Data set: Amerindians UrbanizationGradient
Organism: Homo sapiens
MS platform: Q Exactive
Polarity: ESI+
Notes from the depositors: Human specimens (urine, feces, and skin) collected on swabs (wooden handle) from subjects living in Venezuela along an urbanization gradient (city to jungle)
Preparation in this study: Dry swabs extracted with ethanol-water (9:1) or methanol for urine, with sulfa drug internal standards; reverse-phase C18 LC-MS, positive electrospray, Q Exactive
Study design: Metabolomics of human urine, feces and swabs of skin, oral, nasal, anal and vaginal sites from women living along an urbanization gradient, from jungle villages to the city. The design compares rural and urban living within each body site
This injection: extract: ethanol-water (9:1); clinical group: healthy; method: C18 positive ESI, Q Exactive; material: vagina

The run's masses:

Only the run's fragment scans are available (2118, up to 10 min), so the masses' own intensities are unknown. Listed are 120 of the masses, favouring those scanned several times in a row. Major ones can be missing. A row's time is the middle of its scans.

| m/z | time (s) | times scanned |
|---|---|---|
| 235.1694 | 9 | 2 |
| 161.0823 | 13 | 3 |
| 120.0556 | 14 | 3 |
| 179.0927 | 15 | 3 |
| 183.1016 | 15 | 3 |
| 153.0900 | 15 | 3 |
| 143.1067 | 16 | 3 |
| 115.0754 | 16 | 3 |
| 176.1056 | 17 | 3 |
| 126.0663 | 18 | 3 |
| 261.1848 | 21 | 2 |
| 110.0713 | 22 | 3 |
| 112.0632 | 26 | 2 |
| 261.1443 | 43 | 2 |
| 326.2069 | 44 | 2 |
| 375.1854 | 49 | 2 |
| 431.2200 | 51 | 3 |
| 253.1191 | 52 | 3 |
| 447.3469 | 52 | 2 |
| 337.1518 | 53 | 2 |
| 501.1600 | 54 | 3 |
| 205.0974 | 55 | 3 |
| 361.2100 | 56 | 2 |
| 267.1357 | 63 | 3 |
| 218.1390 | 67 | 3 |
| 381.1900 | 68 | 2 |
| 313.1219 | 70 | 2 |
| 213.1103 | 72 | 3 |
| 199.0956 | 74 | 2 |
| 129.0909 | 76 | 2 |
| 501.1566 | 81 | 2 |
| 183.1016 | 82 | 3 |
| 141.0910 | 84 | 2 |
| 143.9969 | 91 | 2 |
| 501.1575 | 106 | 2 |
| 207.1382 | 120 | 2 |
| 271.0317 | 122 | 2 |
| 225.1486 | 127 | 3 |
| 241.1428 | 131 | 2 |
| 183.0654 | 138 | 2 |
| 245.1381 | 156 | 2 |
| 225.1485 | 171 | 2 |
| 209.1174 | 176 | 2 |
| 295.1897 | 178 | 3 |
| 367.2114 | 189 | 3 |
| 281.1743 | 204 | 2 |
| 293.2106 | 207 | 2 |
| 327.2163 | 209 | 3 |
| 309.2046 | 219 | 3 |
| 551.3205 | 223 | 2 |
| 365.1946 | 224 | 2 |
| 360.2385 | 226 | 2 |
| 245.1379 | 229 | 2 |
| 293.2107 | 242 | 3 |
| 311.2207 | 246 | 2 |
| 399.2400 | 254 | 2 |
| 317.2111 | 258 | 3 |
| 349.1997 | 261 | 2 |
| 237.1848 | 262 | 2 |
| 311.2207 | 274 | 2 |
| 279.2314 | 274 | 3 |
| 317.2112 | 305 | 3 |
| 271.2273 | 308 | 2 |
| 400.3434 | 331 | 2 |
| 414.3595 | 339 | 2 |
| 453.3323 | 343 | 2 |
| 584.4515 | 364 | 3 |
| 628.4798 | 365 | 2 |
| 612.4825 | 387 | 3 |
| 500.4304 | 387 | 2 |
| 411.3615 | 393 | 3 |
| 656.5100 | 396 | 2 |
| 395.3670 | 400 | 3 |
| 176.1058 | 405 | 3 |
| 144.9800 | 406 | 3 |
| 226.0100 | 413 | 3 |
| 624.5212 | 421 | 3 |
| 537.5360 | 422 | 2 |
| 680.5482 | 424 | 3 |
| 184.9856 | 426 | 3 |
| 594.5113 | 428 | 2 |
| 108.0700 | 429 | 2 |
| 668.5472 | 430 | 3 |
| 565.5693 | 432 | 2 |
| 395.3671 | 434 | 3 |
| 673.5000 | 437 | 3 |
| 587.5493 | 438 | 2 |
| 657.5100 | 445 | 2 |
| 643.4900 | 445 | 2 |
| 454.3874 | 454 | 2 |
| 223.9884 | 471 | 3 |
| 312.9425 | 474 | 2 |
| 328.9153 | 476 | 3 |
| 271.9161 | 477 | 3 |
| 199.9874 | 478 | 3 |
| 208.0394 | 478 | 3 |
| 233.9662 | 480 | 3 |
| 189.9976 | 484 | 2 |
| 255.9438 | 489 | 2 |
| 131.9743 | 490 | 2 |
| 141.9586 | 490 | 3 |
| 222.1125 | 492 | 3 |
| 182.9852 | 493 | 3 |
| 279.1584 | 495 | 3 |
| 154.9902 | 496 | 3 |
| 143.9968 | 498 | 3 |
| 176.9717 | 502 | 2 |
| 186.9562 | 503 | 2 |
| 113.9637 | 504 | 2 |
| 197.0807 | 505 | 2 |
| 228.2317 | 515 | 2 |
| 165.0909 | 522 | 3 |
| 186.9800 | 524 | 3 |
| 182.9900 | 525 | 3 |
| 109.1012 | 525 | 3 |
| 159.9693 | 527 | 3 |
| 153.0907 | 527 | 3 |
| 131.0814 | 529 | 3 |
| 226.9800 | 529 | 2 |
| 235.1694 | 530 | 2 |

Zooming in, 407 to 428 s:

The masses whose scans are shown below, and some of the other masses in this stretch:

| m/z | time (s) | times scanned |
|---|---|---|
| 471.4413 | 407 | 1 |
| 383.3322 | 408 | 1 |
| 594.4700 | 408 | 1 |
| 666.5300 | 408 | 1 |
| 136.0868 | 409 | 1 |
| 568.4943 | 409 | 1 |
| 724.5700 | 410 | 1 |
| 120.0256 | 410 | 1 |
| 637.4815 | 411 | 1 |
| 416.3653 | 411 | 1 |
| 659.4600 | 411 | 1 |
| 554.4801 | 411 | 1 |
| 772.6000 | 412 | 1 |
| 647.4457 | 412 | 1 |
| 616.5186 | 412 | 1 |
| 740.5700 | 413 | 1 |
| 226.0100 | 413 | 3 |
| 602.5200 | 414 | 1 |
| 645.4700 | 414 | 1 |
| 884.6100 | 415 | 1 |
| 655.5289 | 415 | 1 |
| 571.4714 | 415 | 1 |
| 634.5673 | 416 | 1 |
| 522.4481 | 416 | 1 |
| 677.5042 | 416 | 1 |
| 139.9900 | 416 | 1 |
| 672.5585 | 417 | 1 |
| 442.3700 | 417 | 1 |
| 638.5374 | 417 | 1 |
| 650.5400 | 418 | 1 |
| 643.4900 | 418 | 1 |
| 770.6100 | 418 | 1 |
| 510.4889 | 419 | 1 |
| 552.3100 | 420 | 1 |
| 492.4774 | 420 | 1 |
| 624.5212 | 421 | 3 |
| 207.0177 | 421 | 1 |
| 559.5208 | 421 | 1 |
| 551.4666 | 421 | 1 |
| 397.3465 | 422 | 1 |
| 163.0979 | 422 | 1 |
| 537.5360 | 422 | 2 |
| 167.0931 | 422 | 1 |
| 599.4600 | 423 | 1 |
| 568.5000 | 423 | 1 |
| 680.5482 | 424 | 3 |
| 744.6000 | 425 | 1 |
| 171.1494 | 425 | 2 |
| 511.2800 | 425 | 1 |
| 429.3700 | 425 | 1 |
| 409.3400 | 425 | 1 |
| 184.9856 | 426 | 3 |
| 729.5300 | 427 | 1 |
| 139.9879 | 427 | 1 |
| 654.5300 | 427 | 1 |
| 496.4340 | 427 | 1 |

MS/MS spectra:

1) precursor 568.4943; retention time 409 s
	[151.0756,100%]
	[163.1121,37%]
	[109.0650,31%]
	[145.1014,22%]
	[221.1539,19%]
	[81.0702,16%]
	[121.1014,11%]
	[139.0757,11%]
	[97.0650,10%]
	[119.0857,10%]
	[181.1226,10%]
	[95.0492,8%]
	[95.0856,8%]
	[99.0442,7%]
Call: Ranked ion formulas (unconfirmed): C34H66NO5+ 0.87. The first would be C34H62O5 as [M+NH4]+. If C34H66NO5+: peaks explained: 221.1539 C14H21O2+, 181.1226 C11H17O2+, 163.1121 C11H15O+, 151.0756 C9H11O2+, 145.1014 C11H13+, 139.0757 C8H11O2+, 119.0857 C9H11+, 109.0650 C7H9O+, 99.0442 C5H7O2+, 97.0650 C6H9O+, 95.0856 C7H11+, 95.0492 C6H7O+, 81.0702 C6H9+.

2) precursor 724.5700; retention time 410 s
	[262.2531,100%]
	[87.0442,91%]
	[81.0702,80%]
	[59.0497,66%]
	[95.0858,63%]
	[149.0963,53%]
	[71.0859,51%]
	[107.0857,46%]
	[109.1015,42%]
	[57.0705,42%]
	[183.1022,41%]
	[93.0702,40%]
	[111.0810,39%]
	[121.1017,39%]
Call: Tentatively the lipid HexCer 36:3;O2 (C42H77NO8, [M+H]+). Estimated probability 0.60.
Annotated peaks:
m/z 262.2531 C18H32N+
m/z 183.1022 C10H15O3+
m/z 149.0963 C10H13O+
m/z 111.0810 C7H11O+
m/z 109.1015 C8H13+
m/z 107.0857 C8H11+
m/z 95.0858 C7H11+
m/z 93.0702 C7H9+
m/z 87.0442 C4H7O2+
m/z 81.0702 C6H9+
m/z 71.0859 C5H11+
m/z 59.0497 C3H7O+
m/z 57.0705 C4H9+

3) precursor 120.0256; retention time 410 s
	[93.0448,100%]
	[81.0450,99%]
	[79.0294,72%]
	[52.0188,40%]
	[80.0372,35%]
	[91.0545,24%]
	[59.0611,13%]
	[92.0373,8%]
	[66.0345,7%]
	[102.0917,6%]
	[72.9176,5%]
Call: Unknown.

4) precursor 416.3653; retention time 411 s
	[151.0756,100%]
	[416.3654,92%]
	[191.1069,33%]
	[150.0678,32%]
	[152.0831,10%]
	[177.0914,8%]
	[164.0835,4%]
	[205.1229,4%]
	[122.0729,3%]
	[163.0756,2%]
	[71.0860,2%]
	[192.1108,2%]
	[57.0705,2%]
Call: Ranked ion formulas (unconfirmed): C24H51NO2P+ 0.14.

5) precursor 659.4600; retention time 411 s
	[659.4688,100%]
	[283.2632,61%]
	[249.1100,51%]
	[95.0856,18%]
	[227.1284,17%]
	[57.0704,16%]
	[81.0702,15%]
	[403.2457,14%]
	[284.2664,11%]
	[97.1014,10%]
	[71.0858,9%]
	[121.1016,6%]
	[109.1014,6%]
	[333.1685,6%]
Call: Low-mass fragments fit 109.1014 C8H13+, 97.1014 C7H13+, 95.0856 C7H11+, 81.0702 C6H9+, 71.0858 C5H11+, 57.0704 C4H9+.

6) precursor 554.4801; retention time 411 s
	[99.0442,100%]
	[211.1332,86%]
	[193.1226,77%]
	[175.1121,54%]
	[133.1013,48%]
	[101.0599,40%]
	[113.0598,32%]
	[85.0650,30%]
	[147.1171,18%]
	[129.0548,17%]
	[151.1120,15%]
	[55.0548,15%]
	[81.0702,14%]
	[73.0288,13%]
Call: Best ion formula, uncertain: C33H64NO5+. A better scan would help confirm this. Estimated probability 0.76.
Annotated peaks:
m/z 211.1332 C12H19O3+
m/z 193.1226 C12H17O2+
m/z 175.1121 C12H15O+
m/z 151.1120 C10H15O+
m/z 147.1171 C11H15+
m/z 129.0548 C6H9O3+
m/z 113.0598 C6H9O2+
m/z 101.0599 C5H9O2+
m/z 99.0442 C5H7O2+
m/z 85.0650 C5H9O+
m/z 81.0702 C6H9+
m/z 73.0288 C3H5O2+
m/z 55.0548 C4H7+

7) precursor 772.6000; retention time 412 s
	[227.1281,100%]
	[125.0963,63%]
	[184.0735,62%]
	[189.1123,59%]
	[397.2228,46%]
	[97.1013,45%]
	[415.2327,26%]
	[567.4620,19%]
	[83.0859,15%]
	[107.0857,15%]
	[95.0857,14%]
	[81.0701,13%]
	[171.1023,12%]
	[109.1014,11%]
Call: Low-mass fragments fit 171.1023 C9H15O3+, 109.1014 C8H13+, 107.0857 C8H11+, 97.1013 C7H13+, 95.0857 C7H11+, 83.0859 C6H11+, 81.0701 C6H9+.

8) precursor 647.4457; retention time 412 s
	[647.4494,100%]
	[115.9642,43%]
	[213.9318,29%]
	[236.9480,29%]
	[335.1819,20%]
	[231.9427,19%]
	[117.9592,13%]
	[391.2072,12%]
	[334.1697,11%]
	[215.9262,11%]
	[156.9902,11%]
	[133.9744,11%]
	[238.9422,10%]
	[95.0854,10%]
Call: Best ion formula, uncertain: C36H64NaO8+. A better scan would help confirm this.

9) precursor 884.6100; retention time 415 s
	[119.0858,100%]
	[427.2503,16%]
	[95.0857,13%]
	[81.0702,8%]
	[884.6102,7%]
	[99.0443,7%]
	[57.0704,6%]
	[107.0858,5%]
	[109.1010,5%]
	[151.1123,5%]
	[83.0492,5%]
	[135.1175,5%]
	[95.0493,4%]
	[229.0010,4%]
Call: Best ion formula, uncertain: C48H86NO13+. Estimated probability 0.58.
Annotated peaks:
m/z 884.6102 C48H86NO13+ (precursor)
m/z 427.2503 C26H35O5+
m/z 151.1123 C10H15O+
m/z 135.1175 C10H15+
m/z 119.0858 C9H11+
m/z 109.1010 C8H13+
m/z 107.0858 C8H11+
m/z 99.0443 C5H7O2+
m/z 95.0857 C7H11+
m/z 95.0493 C6H7O+
m/z 83.0492 C5H7O+
m/z 81.0702 C6H9+
m/z 57.0704 C4H9+

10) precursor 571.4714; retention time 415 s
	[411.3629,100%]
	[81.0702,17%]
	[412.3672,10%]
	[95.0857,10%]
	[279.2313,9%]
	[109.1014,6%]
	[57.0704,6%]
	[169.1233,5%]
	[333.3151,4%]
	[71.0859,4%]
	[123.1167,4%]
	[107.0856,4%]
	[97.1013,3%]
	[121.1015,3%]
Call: Best ion formula, uncertain: C37H63O4+. This spectrum alone may not be enough to confirm it. Estimated probability 0.61.
Annotated peaks:
m/z 411.3629 C29H47O+
m/z 333.3151 C23H41O+
m/z 279.2313 C18H31O2+
m/z 169.1233 C10H17O2+
m/z 123.1167 C9H15+
m/z 109.1014 C8H13+
m/z 95.0857 C7H11+
m/z 81.0702 C6H9+
m/z 71.0859 C5H11+
m/z 57.0704 C4H9+

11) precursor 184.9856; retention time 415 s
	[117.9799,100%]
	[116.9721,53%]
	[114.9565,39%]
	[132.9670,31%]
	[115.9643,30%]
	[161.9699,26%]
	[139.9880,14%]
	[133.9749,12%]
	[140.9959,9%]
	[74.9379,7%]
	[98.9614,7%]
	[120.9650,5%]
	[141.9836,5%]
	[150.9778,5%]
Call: Reads as inorganic or metal-containing ion. Estimated probability 0.80.

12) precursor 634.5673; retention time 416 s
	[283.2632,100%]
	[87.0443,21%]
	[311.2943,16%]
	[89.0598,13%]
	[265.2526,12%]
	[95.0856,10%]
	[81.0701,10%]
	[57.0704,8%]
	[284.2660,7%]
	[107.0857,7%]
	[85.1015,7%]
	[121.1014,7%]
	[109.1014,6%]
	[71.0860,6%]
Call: Low-mass fragments fit 109.1014 C8H13+, 107.0857 C8H11+, 95.0856 C7H11+, 89.0598 C4H9O2+, 87.0443 C4H7O2+, 85.1015 C6H13+, 81.0701 C6H9+, 71.0860 C5H11+, 57.0704 C4H9+. Ranked ion formulas (unconfirmed): C40H77NO2P+ 0.12.

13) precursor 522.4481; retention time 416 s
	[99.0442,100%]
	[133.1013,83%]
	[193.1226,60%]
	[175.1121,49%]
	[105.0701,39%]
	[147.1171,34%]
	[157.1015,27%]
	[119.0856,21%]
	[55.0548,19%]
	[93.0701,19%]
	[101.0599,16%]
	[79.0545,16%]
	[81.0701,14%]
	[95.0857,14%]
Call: Low-mass fragments fit 157.1015 C12H13+, 147.1171 C11H15+, 119.0856 C9H11+, 105.0701 C8H9+, 95.0857 C7H11+, 93.0701 C7H9+, 81.0701 C6H9+, 79.0545 C6H7+, 55.0548 C4H7+.

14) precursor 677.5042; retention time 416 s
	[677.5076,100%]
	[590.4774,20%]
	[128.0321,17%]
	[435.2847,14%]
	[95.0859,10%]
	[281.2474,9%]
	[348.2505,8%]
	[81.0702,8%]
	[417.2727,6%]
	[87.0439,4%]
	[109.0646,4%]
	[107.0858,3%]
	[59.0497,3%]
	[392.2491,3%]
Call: [M+Na]+ of C37H70N2O7; a weak lead is CC(C)CCCCCCCCCCCC(=O)OC(CCCCCCCCCCCC(C)C)CC(=O)NCC(=O)NC(CO)C(=O)O or something close to it. Estimated probability 0.51.
Chance of each structure for C37H70N2O7 [M+Na]+:
CC(C)CCCCCCCCCCCC(=O)OC(CCCCCCCCCCCC(C)C)CC(=O)NCC(=O)NC(CO)C(=O)O: 34%
NAGlySer 15:0/17:0, CCCCCCCCCCCCCCC(=O)OC(CCCCCCCC)CCCCCCCC(=O)NCC(=O)NC(CO)C(=O)O: 8%
CCCC(C)CCCCCCCCCC(CC(=O)NCC(=O)NC(CO)C(=O)O)OC(=O)CCCCCCCCCCCC(C)C: 4%
none of these: 54%
Annotated peaks:
m/z 677.5076 C37H70N2NaO7+ (precursor)
m/z 435.2847 C22H40N2NaO5+
m/z 417.2727 C22H38N2NaO4+
m/z 348.2505 C19H35NNaO3+
m/z 281.2474 C18H33O2+
m/z 128.0321 C3H7NNaO3+
m/z 109.0646 C7H9O+
m/z 107.0858 C8H11+
m/z 95.0859 C7H11+
m/z 87.0439 C4H7O2+
m/z 81.0702 C6H9+
m/z 59.0497 C3H7O+

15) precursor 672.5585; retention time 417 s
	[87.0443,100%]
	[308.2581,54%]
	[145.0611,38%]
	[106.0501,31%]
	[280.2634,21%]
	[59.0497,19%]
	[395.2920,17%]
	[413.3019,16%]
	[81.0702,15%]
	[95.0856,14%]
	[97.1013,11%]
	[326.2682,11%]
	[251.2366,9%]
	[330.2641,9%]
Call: Ion formula C42H74NO5+; adduct and structure open. Estimated probability 0.91. Likely class: Steroids and steroid derivatives. A better scan would help confirm this.
Annotated peaks:
m/z 330.2641 C18H36NO4+
m/z 326.2682 C19H36NO3+
m/z 308.2581 C19H34NO2+
m/z 280.2634 C18H34NO+
m/z 251.2366 C17H31O+
m/z 97.1013 C7H13+
m/z 95.0856 C7H11+
m/z 87.0443 C4H7O2+
m/z 81.0702 C6H9+
m/z 59.0497 C3H7O+

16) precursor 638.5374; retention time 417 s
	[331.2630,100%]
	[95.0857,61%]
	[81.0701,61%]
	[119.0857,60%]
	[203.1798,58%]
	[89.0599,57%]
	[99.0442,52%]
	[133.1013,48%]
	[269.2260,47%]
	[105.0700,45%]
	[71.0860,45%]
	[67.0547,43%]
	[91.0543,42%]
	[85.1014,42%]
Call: Low-mass fragments fit 119.0857 C9H11+, 105.0700 C8H9+, 95.0857 C7H11+, 91.0543 C7H7+, 89.0599 C4H9O2+, 85.1014 C6H13+, 81.0701 C6H9+, 71.0860 C5H11+, 67.0547 C5H7+. Possible markers: 91.0543 (benzyl or tropylium), 89.0599 (polyethylene glycol unit).

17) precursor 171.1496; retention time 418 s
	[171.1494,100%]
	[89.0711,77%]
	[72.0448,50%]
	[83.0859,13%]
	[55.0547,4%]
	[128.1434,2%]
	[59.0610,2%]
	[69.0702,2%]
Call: Likely formula C9H18N2O ([M+H]+, ion C9H19N2O+). Estimated probability 0.90.
Chance of each structure for C9H18N2O [M+H]+:
3-Cyclohexyl-1,1-dimethylurea, CN(C)C(=O)NC1CCCCC1: 28%
none of these: 72%
Annotated peaks:
m/z 171.1494 C9H19N2O+ (precursor)
m/z 89.0711 C3H9N2O+
m/z 83.0859 C6H11+
m/z 72.0448 C3H6NO+
m/z 55.0547 C4H7+

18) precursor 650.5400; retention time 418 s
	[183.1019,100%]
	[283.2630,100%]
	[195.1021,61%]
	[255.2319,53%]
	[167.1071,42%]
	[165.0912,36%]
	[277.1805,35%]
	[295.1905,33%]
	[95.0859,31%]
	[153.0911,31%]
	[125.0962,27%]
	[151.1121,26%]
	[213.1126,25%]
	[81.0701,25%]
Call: Low-mass fragments fit 151.1121 C10H15O+, 95.0859 C7H11+, 81.0701 C6H9+.

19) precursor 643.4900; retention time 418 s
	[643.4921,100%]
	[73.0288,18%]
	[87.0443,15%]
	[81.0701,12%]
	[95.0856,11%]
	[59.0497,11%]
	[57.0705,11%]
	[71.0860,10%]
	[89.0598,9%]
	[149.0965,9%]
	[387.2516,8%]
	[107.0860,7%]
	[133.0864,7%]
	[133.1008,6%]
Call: Low-mass fragments fit 149.0965 C10H13O+, 107.0860 C8H11+, 95.0856 C7H11+, 89.0598 C4H9O2+, 87.0443 C4H7O2+, 81.0701 C6H9+, 73.0288 C3H5O2+, 71.0860 C5H11+, 59.0497 C3H7O+, 57.0705 C4H9+. Possible markers: 89.0598 (polyethylene glycol unit). Ranked ion formulas (unconfirmed): C35H67N2O8+ 0.15.

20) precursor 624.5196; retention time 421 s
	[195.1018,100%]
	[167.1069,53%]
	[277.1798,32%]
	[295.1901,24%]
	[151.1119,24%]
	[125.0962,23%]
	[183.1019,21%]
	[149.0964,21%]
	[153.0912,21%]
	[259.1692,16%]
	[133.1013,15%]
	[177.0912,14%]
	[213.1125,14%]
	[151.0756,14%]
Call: Best ion formula, uncertain: C37H70NO6+. Estimated probability 0.52.
Annotated peaks:
m/z 295.1901 C17H27O4+
m/z 277.1798 C17H25O3+
m/z 259.1692 C17H23O2+
m/z 213.1125 C11H17O4+
m/z 195.1018 C11H15O3+
m/z 183.1019 C10H15O3+
m/z 177.0912 C11H13O2+
m/z 167.1069 C10H15O2+
m/z 153.0912 C9H13O2+
m/z 151.1119 C10H15O+
m/z 151.0756 C9H11O2+
m/z 149.0964 C10H13O+
m/z 125.0962 C8H13O+

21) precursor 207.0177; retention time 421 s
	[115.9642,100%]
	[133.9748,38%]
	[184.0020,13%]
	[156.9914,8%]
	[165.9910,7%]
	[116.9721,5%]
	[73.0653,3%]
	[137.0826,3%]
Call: Reads as inorganic or metal-containing ion. A better scan would help confirm this. Estimated probability 0.78.

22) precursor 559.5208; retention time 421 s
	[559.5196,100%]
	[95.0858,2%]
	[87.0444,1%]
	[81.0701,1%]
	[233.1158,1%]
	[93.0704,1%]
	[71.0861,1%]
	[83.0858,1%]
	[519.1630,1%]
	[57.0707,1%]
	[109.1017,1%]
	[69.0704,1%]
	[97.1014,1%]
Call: Likely formula C34H68N2O2 ([M+Na]+, ion C34H68N2NaO2+). Another ion of the same compound would help confirm this. Estimated probability 0.77.
Annotated peaks:
m/z 559.5196 C34H68N2NaO2+ (precursor)
m/z 109.1017 C8H13+
m/z 97.1014 C7H13+
m/z 95.0858 C7H11+
m/z 93.0704 C7H9+
m/z 87.0444 C4H7O2+
m/z 83.0858 C6H11+
m/z 81.0701 C6H9+
m/z 71.0861 C5H11+
m/z 69.0704 C5H9+
m/z 57.0707 C4H9+

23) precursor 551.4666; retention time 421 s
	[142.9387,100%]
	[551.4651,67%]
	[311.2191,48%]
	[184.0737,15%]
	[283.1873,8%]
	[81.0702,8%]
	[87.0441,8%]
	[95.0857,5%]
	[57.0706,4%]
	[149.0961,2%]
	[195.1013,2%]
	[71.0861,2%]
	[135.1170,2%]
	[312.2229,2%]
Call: Low-mass fragments fit 95.0857 C7H11+, 87.0441 C4H7O2+, 81.0702 C6H9+.

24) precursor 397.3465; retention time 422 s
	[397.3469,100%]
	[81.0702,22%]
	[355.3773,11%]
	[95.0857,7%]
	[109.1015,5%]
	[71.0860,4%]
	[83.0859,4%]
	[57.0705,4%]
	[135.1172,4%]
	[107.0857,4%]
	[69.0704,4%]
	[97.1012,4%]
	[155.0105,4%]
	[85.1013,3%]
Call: Likely formula C28H44O ([M+H]+, ion C28H45O+). Estimated probability 0.75.
Chance of each structure for C28H44O [M+H]+:
campesta-3,5-dien-7-one, CC(C)C(C)CCC(C)C1CCC2C3C(=O)C=C4C=CCCC4(C)C3CCC12C: 10%
none of these: 90%
Annotated peaks:
m/z 397.3469 C28H45O+ (precursor)
m/z 135.1172 C10H15+
m/z 109.1015 C8H13+
m/z 107.0857 C8H11+
m/z 97.1012 C7H13+
m/z 95.0857 C7H11+
m/z 85.1013 C6H13+
m/z 83.0859 C6H11+
m/z 81.0702 C6H9+
m/z 71.0860 C5H11+
m/z 69.0704 C5H9+
m/z 57.0705 C4H9+

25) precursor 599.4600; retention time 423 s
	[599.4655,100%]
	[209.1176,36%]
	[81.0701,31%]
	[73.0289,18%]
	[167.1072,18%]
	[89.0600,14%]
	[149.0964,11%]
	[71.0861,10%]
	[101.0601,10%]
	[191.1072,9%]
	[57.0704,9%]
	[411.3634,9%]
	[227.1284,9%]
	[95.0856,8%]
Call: Low-mass fragments fit 101.0601 C5H9O2+, 95.0856 C7H11+, 89.0600 C4H9O2+, 81.0701 C6H9+, 73.0289 C3H5O2+, 71.0861 C5H11+, 57.0704 C4H9+. Possible markers: 89.0600 (polyethylene glycol unit).

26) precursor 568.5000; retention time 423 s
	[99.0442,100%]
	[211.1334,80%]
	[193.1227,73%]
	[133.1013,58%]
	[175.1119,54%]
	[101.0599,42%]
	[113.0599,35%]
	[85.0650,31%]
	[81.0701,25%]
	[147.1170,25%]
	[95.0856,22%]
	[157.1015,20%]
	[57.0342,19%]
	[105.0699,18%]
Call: Low-mass fragments fit 157.1015 C12H13+, 147.1170 C11H15+, 105.0699 C8H9+, 95.0856 C7H11+, 81.0701 C6H9+, 57.0342 C3H5O+.

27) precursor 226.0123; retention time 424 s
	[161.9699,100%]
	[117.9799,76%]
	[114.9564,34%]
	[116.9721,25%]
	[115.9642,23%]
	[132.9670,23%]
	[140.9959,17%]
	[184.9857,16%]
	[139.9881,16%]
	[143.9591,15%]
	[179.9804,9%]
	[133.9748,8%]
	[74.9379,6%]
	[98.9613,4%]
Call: Reads as inorganic or metal-containing ion. Estimated probability 0.80.

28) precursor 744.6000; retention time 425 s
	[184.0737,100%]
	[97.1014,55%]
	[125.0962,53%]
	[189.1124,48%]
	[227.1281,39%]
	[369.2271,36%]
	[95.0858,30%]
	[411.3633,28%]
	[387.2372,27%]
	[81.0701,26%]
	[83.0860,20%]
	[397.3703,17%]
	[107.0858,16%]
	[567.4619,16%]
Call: Low-mass fragments fit 107.0858 C8H11+, 97.1014 C7H13+, 95.0858 C7H11+, 83.0860 C6H11+, 81.0701 C6H9+. Ranked ion formulas (unconfirmed): C41H83N3O6P+ 0.13.

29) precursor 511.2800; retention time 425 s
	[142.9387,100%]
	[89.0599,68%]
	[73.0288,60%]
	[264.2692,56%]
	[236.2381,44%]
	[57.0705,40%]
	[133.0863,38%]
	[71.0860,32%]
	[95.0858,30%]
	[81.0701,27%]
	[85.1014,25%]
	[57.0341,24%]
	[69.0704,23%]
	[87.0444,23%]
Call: Low-mass fragments fit 95.0858 C7H11+, 89.0599 C4H9O2+, 87.0444 C4H7O2+, 85.1014 C6H13+, 81.0701 C6H9+, 73.0288 C3H5O2+, 71.0860 C5H11+, 69.0704 C5H9+, 57.0705 C4H9+, 57.0341 C3H5O+. Possible markers: 89.0599 (polyethylene glycol unit).

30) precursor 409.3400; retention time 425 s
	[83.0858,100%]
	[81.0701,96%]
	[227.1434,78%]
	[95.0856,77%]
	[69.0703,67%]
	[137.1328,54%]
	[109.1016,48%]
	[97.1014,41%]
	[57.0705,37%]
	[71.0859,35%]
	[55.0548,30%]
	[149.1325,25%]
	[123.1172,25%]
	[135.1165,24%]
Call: Low-mass fragments fit 149.1325 C11H17+, 137.1328 C10H17+, 135.1165 C10H15+, 123.1172 C9H15+, 109.1016 C8H13+, 97.1014 C7H13+, 95.0856 C7H11+, 83.0858 C6H11+, 81.0701 C6H9+, 71.0859 C5H11+, 69.0703 C5H9+, 57.0705 C4H9+, 55.0548 C4H7+. Ranked ion formulas (unconfirmed): C24H45N2O3+ 0.19.

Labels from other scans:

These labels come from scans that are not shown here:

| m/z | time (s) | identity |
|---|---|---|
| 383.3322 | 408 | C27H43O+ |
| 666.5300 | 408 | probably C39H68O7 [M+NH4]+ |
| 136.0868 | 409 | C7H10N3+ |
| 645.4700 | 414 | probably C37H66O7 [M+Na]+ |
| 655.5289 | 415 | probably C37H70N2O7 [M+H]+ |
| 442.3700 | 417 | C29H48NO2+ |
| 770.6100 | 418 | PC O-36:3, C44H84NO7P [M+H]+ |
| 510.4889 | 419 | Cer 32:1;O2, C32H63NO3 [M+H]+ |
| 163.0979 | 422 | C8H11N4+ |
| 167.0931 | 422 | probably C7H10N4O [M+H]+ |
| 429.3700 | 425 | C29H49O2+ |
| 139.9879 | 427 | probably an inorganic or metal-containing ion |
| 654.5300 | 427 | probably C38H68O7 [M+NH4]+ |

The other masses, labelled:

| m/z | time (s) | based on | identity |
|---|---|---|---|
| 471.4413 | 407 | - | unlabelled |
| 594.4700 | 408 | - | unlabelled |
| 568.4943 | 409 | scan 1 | unlabelled |
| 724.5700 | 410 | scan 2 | tentatively HexCer 36:3;O2, C42H77NO8 [M+H]+ |
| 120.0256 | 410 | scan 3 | unlabelled |
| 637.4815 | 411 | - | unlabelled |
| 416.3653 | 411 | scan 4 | unlabelled |
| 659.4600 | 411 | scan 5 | unlabelled |
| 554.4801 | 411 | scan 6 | tentatively C33H64NO5+ |
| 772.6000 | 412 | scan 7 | unlabelled |
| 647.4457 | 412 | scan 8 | tentatively C36H64NaO8+ |
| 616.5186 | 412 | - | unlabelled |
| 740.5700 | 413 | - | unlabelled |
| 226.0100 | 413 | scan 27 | probably an inorganic or metal-containing ion |
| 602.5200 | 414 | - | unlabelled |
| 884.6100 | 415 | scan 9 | tentatively C48H86NO13+ |
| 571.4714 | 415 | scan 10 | tentatively C37H63O4+ |
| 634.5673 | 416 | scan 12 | unlabelled |
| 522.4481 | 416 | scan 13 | unlabelled |
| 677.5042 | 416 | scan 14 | tentatively CC(C)CCCCCCCCCCCC(=O)OC(CCCCCCCCCCCC(C)C)CC(=O)NCC(=O)NC(CO)C(=O)O or an isomer, C37H70N2O7 [M+Na]+ |
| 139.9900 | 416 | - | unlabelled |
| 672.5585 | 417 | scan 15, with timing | probably C42H74NO5+, though it may just be [M+NH4]+ of the molecule that gives 655.5289 (C37H70N2O7) |
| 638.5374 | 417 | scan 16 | unlabelled |
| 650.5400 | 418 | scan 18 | unlabelled |
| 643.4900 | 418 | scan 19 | unlabelled |
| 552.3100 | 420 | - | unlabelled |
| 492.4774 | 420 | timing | probably [M+H-H2O]+ of the molecule that gives 510.4889 (Cer 32:1;O2) |
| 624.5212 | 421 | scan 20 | tentatively C37H70NO6+ |
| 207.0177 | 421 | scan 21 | probably an inorganic or metal-containing ion |
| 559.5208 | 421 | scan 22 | probably C34H68N2O2 [M+Na]+ |
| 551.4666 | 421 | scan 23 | unlabelled |
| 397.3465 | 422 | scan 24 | probably C28H44O [M+H]+ |
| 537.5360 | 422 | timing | probably [M+H]+ of the molecule that gives 559.5208 (C34H68N2O2) |
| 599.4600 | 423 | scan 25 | unlabelled |
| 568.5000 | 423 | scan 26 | unlabelled |
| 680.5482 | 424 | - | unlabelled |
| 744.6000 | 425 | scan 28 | unlabelled |
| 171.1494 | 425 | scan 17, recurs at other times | probably C9H18N2O [M+H]+ (perhaps background, or a peak's tail) |
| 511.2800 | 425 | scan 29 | unlabelled |
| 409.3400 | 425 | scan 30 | unlabelled |
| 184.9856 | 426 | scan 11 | probably an inorganic or metal-containing ion |
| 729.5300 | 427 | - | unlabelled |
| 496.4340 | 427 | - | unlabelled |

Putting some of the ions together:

- At 419 s, 2 masses probably come from one molecule, Cer 32:1;O2 (C32H63NO3): 510.4889 [M+H]+ and 492.4774 [M+H-H2O]+.
- At 421 s, 2 masses probably come from one molecule, C34H68N2O2: 559.5208 [M+Na]+ and 537.5360 [M+H]+.